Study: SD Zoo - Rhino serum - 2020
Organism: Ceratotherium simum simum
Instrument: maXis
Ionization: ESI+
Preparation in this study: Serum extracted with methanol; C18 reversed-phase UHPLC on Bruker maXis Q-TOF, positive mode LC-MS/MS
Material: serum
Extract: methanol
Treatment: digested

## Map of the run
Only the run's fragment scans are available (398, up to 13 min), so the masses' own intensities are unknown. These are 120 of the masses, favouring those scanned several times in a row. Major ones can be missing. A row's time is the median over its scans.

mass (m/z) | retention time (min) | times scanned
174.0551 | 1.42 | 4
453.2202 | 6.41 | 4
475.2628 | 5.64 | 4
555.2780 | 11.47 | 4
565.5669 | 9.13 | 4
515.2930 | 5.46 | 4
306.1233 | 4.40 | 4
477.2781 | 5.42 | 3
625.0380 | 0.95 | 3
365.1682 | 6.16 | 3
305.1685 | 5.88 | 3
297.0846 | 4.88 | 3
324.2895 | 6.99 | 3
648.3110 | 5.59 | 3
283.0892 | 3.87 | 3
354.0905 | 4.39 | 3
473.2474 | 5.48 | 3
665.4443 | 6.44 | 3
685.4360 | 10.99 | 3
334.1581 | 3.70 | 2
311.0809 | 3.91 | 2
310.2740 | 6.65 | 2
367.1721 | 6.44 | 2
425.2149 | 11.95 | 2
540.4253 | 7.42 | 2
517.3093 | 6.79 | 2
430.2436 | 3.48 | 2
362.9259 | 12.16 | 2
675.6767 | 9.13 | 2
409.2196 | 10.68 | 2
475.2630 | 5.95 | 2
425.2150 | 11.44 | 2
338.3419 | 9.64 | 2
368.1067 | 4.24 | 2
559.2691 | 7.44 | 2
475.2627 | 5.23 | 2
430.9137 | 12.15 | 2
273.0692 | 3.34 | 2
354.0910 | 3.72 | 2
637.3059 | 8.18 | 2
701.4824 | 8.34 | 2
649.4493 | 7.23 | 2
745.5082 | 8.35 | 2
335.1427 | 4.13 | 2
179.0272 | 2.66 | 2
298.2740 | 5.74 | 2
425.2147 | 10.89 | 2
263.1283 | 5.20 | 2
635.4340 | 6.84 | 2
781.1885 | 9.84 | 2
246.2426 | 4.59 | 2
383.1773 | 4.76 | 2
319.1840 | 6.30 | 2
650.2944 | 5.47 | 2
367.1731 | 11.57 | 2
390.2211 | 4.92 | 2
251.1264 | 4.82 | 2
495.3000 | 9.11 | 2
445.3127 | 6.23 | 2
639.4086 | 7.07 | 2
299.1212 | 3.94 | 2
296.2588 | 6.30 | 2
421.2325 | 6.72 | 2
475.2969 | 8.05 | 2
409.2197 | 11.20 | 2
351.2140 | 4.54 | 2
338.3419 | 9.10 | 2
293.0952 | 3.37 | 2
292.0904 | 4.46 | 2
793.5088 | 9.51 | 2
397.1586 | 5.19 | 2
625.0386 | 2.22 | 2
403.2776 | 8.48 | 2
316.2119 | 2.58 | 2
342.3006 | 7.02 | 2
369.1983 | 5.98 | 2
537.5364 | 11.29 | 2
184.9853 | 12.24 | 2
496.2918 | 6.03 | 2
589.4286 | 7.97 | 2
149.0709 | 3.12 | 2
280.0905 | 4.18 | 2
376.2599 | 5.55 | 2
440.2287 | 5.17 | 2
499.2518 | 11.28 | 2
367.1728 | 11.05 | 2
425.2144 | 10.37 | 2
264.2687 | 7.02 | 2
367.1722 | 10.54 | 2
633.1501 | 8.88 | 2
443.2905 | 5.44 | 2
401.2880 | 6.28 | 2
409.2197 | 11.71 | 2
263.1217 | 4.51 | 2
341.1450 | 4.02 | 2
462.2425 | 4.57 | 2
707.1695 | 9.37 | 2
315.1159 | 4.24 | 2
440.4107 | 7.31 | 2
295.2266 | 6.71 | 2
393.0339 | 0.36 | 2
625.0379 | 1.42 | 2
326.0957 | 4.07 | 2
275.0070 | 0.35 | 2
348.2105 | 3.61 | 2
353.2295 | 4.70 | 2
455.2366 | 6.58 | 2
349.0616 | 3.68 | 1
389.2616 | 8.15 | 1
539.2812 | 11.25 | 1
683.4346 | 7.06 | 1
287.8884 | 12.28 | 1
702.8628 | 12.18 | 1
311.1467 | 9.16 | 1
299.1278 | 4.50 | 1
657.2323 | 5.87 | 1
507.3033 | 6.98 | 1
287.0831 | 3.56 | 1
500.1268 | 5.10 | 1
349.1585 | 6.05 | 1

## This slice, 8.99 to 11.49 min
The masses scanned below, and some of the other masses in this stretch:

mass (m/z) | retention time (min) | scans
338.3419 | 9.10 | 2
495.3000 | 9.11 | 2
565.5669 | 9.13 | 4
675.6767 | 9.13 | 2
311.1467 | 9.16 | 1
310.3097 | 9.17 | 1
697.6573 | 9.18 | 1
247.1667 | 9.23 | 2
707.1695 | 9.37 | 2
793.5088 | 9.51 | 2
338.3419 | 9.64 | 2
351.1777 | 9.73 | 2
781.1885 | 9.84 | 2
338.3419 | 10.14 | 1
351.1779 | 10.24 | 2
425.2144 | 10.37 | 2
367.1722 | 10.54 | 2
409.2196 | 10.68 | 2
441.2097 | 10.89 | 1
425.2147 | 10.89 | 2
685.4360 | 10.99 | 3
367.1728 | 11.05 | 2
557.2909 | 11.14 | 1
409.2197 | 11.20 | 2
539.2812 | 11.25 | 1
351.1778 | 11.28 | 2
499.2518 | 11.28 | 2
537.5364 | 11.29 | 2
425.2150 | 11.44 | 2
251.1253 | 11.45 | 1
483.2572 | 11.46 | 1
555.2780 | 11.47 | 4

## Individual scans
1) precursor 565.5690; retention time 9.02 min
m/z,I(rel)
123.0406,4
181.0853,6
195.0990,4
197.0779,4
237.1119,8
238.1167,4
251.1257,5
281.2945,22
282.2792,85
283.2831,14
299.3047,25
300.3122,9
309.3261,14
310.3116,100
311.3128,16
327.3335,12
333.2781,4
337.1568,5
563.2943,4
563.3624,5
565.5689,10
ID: Likely N-[2-(hexadecanoylamino)ethyl]octadecanamide, CCCCCCCCCCCCCCCCCC(=O)NCCNC(=O)CCCCCCCCCCCCCCC or a close isomer (C36H72N2O2, [M+H]+). (p = 0.71). Likely class: Fatty Acyls. A better scan would help confirm this.
Assigned peaks: m/z 281.2945 C18H37N2+; m/z 282.2792 C18H36NO+; m/z 309.3261 C20H41N2+; m/z 310.3116 C20H40NO+; m/z 565.5689 C36H73N2O2+ precursor

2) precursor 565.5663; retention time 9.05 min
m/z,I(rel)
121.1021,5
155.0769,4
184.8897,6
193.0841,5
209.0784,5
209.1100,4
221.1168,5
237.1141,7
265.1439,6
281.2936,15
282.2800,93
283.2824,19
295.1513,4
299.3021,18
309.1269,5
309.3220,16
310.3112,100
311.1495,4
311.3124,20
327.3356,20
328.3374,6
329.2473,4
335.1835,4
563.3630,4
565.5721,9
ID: Likely N-[2-(hexadecanoylamino)ethyl]octadecanamide, CCCCCCCCCCCCCCCCCC(=O)NCCNC(=O)CCCCCCCCCCCCCCC or a close isomer (C36H72N2O2, [M+H]+). A better scan would help confirm this. (p = 0.74).
Assigned peaks: m/z 121.1021 C9H13+; m/z 282.2800 C18H36NO+; m/z 310.3112 C20H40NO+; m/z 565.5721 C36H73N2O2+ precursor

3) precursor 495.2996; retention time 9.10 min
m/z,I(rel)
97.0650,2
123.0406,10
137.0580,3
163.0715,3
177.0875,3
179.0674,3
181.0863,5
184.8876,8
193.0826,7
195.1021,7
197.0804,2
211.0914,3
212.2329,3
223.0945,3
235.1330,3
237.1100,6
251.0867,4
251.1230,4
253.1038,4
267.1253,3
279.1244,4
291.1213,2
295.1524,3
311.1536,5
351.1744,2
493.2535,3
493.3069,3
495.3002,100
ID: Tentative composition C29H45NaO3P+. Another ion of the same compound would help confirm this.

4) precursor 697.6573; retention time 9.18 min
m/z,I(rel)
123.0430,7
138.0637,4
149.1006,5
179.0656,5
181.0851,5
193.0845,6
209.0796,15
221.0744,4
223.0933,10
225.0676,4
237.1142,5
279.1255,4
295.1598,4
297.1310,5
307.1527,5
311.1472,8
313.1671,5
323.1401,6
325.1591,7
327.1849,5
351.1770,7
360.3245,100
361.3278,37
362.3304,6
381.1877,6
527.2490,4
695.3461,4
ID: Composition C44H86N2NaO2+; not identified further. Another ion of the same compound would help confirm this. (p = 0.97).
Assigned peaks: m/z 360.3245 C22H43NNaO+

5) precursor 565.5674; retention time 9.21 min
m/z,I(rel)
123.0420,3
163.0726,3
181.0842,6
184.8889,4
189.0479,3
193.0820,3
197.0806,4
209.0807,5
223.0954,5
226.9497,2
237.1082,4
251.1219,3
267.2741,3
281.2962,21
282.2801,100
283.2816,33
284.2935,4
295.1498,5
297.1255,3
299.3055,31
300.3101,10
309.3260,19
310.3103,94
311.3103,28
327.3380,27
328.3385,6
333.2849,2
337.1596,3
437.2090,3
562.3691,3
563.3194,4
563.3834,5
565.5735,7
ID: Likely N-[2-(hexadecanoylamino)ethyl]octadecanamide, CCCCCCCCCCCCCCCCCC(=O)NCCNC(=O)CCCCCCCCCCCCCCC or a close isomer (C36H72N2O2, [M+H]+). (p = 0.72).
Assigned peaks: m/z 281.2962 C18H37N2+; m/z 282.2801 C18H36NO+; m/z 299.3055 C18H39N2O+; m/z 309.3260 C20H41N2+; m/z 310.3103 C20H40NO+; m/z 327.3380 C20H43N2O+; m/z 565.5735 C36H73N2O2+ precursor

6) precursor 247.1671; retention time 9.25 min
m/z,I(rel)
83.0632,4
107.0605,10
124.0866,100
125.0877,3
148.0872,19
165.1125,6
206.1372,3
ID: Tentative composition C12H19N6+. (p = 0.74).
Assigned peaks: m/z 107.0605 C6H7N2+; m/z 124.0866 C6H10N3+; m/z 148.0872 C8H10N3+

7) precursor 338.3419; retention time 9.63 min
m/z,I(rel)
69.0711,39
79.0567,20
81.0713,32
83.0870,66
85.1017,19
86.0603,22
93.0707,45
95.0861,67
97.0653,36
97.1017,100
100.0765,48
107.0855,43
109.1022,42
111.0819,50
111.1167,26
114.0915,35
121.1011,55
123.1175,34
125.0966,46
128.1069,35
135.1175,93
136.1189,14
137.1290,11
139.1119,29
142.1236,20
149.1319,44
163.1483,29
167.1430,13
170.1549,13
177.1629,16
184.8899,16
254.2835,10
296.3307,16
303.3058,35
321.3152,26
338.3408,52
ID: Ion C22H44NO+, likely [M+H]+ of C22H43NO; structure open. (p = 0.96).
Assigned peaks: m/z 85.1017 C6H13+; m/z 86.0603 C4H8NO+; m/z 93.0707 C7H9+; m/z 95.0861 C7H11+; m/z 97.0653 C6H9O+; m/z 97.1017 C7H13+; m/z 100.0765 C5H10NO+; m/z 107.0855 C8H11+; m/z 109.1022 C8H13+; m/z 111.1167 C8H15+; m/z 114.0915 C6H12NO+; m/z 121.1011 C9H13+; m/z 123.1175 C9H15+; m/z 125.0966 C8H13O+; m/z 128.1069 C7H14NO+; m/z 135.1175 C10H15+; m/z 139.1119 C9H15O+; m/z 142.1236 C8H16NO+; m/z 149.1319 C11H17+; m/z 163.1483 C12H19+; m/z 167.1430 C11H19O+; m/z 170.1549 C10H20NO+; m/z 296.3307 C20H42N+; m/z 303.3058 C22H39+; m/z 321.3152 C22H41O+; m/z 338.3408 C22H44NO+ precursor

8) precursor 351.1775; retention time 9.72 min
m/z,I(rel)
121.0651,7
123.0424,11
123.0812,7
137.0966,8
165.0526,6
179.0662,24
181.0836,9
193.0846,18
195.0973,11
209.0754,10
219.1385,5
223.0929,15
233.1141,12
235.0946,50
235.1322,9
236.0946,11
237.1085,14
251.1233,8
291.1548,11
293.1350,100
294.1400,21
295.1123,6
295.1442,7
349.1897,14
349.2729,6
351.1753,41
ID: Tentative composition C17H28NaO6+. A better scan would help confirm this.

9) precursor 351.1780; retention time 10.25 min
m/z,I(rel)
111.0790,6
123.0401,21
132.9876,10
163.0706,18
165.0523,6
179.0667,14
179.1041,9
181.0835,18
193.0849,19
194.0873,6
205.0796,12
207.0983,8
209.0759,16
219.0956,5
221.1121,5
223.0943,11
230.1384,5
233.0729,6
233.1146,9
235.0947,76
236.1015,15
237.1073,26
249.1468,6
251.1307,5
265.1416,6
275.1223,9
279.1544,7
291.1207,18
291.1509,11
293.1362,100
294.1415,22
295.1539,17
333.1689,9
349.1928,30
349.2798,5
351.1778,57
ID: Ion C17H28NaO6+, likely [M+Na]+ of C17H28O6; structure open. A better scan would help confirm this. (p = 0.82).
Assigned peaks: m/z 111.0790 C5H12NaO+; m/z 179.1041 C9H16NaO2+; m/z 181.0835 C8H14NaO3+; m/z 223.0943 C10H16NaO4+; m/z 233.1146 C12H18NaO3+; m/z 235.0947 C11H16NaO4+; m/z 249.1468 C13H22NaO3+; m/z 265.1416 C13H22NaO4+; m/z 291.1207 C14H20NaO5+; m/z 293.1362 C14H22NaO5+; m/z 295.1539 C16H23O5+; m/z 333.1689 C17H26NaO5+; m/z 351.1778 C17H28NaO6+ precursor

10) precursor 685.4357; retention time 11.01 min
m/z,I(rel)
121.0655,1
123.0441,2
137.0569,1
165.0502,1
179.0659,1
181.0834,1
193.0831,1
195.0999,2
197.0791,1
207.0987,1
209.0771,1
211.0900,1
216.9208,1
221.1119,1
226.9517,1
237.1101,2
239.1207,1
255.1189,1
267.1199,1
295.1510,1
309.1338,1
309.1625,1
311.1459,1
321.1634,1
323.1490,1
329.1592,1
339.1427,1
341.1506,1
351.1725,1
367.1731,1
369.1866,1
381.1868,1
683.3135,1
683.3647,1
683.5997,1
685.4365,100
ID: Composition C42H63NaO4P+; not identified further. Another ion of the same compound would help confirm this.

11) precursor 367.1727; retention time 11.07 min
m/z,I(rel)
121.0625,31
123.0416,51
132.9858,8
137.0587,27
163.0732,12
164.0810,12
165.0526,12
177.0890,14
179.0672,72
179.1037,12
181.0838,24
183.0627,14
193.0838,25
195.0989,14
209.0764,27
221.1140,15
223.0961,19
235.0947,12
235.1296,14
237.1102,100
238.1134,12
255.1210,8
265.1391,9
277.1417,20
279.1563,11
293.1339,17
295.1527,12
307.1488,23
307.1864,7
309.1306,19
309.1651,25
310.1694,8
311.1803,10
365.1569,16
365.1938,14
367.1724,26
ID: Ion C17H28NaO7+, likely [M+Na]+ of C17H28O7; structure open. A better scan would help confirm this. (p = 0.79).
Assigned peaks: m/z 121.0625 C6H10NaO+; m/z 123.0416 C5H8NaO2+; m/z 163.0732 C8H12NaO2+; m/z 177.0890 C9H14NaO2+; m/z 179.1037 C9H16NaO2+; m/z 181.0838 C8H14NaO3+; m/z 183.0627 C7H12NaO4+; m/z 193.0838 C9H14NaO3+; m/z 195.0989 C9H16NaO3+; m/z 223.0961 C12H15O4+; m/z 235.0947 C11H16NaO4+; m/z 237.1102 C11H18NaO4+; m/z 255.1210 C11H20NaO5+; m/z 277.1417 C14H22NaO4+; m/z 279.1563 C14H24NaO4+; m/z 295.1527 C14H24NaO5+; m/z 309.1306 C14H22NaO6+; m/z 367.1724 C17H28NaO7+ precursor

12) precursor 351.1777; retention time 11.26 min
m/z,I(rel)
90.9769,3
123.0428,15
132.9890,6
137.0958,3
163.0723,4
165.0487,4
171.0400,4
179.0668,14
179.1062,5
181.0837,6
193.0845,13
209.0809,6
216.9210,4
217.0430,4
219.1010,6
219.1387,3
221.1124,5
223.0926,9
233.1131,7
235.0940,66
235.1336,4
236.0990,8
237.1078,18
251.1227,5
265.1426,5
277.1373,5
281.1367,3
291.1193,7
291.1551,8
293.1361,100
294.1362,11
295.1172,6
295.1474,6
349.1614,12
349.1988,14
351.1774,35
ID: Ion C17H28NaO6+, likely [M+Na]+ of C17H28O6; structure open. A better scan would help confirm this. (p = 0.82).
Assigned peaks: m/z 123.0428 C5H8NaO2+; m/z 179.1062 C11H15O2+; m/z 181.0837 C8H14NaO3+; m/z 193.0845 C9H14NaO3+; m/z 209.0809 C11H13O4+; m/z 235.0940 C11H16NaO4+; m/z 265.1426 C13H22NaO4+; m/z 293.1361 C14H22NaO5+; m/z 295.1172 C13H20NaO6+; m/z 351.1774 C17H28NaO6+ precursor

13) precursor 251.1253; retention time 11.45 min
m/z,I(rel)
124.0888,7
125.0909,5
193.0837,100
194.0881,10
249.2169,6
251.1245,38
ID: Composition C12H20NaO4+; not identified further. (p = 0.93).
Assigned peaks: m/z 193.0837 C9H14NaO3+; m/z 251.1245 C12H20NaO4+ precursor

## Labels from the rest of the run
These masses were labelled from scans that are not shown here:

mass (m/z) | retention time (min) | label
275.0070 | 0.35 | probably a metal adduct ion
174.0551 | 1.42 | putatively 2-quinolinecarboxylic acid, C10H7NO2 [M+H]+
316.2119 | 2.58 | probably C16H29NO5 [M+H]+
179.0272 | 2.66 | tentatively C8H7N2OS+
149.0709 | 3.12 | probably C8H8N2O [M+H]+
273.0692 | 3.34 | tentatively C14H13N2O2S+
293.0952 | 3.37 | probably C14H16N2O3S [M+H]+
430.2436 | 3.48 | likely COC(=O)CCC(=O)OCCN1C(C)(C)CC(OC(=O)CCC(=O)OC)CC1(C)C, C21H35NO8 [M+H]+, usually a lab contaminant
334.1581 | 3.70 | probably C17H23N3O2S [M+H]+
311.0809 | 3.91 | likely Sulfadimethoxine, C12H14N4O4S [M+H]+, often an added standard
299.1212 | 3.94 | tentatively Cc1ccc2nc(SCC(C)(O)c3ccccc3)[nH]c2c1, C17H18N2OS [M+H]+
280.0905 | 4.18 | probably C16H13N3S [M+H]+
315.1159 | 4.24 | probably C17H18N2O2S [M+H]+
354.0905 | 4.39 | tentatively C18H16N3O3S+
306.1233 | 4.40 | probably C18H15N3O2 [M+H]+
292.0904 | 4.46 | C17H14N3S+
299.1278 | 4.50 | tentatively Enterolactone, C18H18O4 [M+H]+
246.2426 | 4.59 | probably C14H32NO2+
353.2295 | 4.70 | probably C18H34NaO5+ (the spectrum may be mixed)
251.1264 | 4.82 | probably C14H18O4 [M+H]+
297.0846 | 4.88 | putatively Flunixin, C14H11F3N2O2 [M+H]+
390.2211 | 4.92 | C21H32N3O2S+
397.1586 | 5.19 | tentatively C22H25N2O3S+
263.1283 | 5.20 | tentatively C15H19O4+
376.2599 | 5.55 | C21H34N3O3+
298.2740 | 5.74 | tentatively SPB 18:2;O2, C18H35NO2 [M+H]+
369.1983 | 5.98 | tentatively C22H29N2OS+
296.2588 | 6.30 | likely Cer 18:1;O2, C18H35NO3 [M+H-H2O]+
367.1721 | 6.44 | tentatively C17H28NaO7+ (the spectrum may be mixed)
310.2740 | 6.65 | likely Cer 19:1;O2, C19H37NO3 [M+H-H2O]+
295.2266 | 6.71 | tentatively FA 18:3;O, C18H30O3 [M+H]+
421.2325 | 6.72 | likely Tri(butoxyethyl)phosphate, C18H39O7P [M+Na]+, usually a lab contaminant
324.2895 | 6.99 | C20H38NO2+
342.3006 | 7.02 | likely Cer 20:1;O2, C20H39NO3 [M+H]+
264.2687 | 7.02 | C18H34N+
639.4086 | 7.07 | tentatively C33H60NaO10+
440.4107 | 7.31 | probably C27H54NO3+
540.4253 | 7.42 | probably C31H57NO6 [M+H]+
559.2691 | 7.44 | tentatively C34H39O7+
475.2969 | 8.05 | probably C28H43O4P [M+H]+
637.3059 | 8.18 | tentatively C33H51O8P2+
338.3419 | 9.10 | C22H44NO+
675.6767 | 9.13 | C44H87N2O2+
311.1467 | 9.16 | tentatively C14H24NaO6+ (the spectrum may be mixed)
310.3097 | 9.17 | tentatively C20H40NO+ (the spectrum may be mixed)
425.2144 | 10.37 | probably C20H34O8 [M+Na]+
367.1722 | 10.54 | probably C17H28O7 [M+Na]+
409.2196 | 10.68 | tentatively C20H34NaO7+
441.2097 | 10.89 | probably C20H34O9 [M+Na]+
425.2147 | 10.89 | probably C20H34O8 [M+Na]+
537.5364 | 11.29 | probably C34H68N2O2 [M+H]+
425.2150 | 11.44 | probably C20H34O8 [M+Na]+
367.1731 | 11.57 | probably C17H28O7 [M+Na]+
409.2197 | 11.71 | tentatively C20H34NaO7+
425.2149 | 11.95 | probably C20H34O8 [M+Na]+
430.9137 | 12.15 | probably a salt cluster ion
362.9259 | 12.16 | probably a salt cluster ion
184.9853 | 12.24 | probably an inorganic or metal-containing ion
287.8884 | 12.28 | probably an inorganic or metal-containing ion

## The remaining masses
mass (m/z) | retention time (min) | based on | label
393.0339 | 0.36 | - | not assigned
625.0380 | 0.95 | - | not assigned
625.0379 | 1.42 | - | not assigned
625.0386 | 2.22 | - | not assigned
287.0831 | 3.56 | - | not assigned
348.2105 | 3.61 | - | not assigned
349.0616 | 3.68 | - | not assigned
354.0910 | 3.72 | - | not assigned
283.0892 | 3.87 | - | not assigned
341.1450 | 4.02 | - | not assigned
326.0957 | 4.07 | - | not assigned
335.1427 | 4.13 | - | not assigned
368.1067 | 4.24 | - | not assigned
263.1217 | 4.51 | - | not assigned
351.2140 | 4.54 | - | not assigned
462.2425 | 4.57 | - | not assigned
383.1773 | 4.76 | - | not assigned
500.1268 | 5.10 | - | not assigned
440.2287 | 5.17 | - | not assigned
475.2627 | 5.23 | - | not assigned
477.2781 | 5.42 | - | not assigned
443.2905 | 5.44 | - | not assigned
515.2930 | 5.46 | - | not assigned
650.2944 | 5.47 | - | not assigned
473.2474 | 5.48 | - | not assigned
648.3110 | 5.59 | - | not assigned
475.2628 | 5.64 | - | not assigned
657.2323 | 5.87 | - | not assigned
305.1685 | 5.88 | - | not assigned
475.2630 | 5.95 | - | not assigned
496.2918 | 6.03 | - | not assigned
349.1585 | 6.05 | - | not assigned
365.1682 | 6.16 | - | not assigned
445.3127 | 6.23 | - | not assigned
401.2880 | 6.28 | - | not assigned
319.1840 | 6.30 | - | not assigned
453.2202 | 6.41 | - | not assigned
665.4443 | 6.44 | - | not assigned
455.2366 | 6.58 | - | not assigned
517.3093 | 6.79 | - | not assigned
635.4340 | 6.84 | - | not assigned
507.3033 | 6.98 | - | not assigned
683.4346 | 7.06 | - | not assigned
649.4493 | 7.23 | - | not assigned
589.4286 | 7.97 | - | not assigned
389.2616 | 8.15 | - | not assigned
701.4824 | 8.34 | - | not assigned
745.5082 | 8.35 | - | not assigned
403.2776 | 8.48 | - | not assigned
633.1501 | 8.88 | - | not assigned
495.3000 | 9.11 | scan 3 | tentatively C29H45NaO3P+
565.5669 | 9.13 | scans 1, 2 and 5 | likely N-[2-(hexadecanoylamino)ethyl]octadecanamide or an isomer, C36H72N2O2 [M+H]+, usually a lab contaminant
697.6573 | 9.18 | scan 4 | probably C44H86N2NaO2+
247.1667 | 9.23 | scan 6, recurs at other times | tentatively C12H19N6+ (perhaps background, or a peak's tail)
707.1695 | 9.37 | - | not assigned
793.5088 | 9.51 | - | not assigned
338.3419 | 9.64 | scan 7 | probably C22H43NO [M+H]+
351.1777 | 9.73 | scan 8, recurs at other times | tentatively C17H28NaO6+ (perhaps background, or a peak's tail)
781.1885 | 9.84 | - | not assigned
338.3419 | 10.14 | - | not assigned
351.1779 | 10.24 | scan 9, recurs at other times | probably C17H28O6 [M+Na]+ (perhaps background, or a peak's tail)
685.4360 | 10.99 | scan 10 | probably C42H63NaO4P+
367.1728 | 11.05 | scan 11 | probably C17H28O7 [M+Na]+
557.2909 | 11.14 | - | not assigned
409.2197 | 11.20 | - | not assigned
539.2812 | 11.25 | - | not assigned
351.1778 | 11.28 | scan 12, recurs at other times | probably C17H28O6 [M+Na]+ (perhaps background, or a peak's tail)
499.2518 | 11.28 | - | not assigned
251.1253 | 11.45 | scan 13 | C12H20NaO4+
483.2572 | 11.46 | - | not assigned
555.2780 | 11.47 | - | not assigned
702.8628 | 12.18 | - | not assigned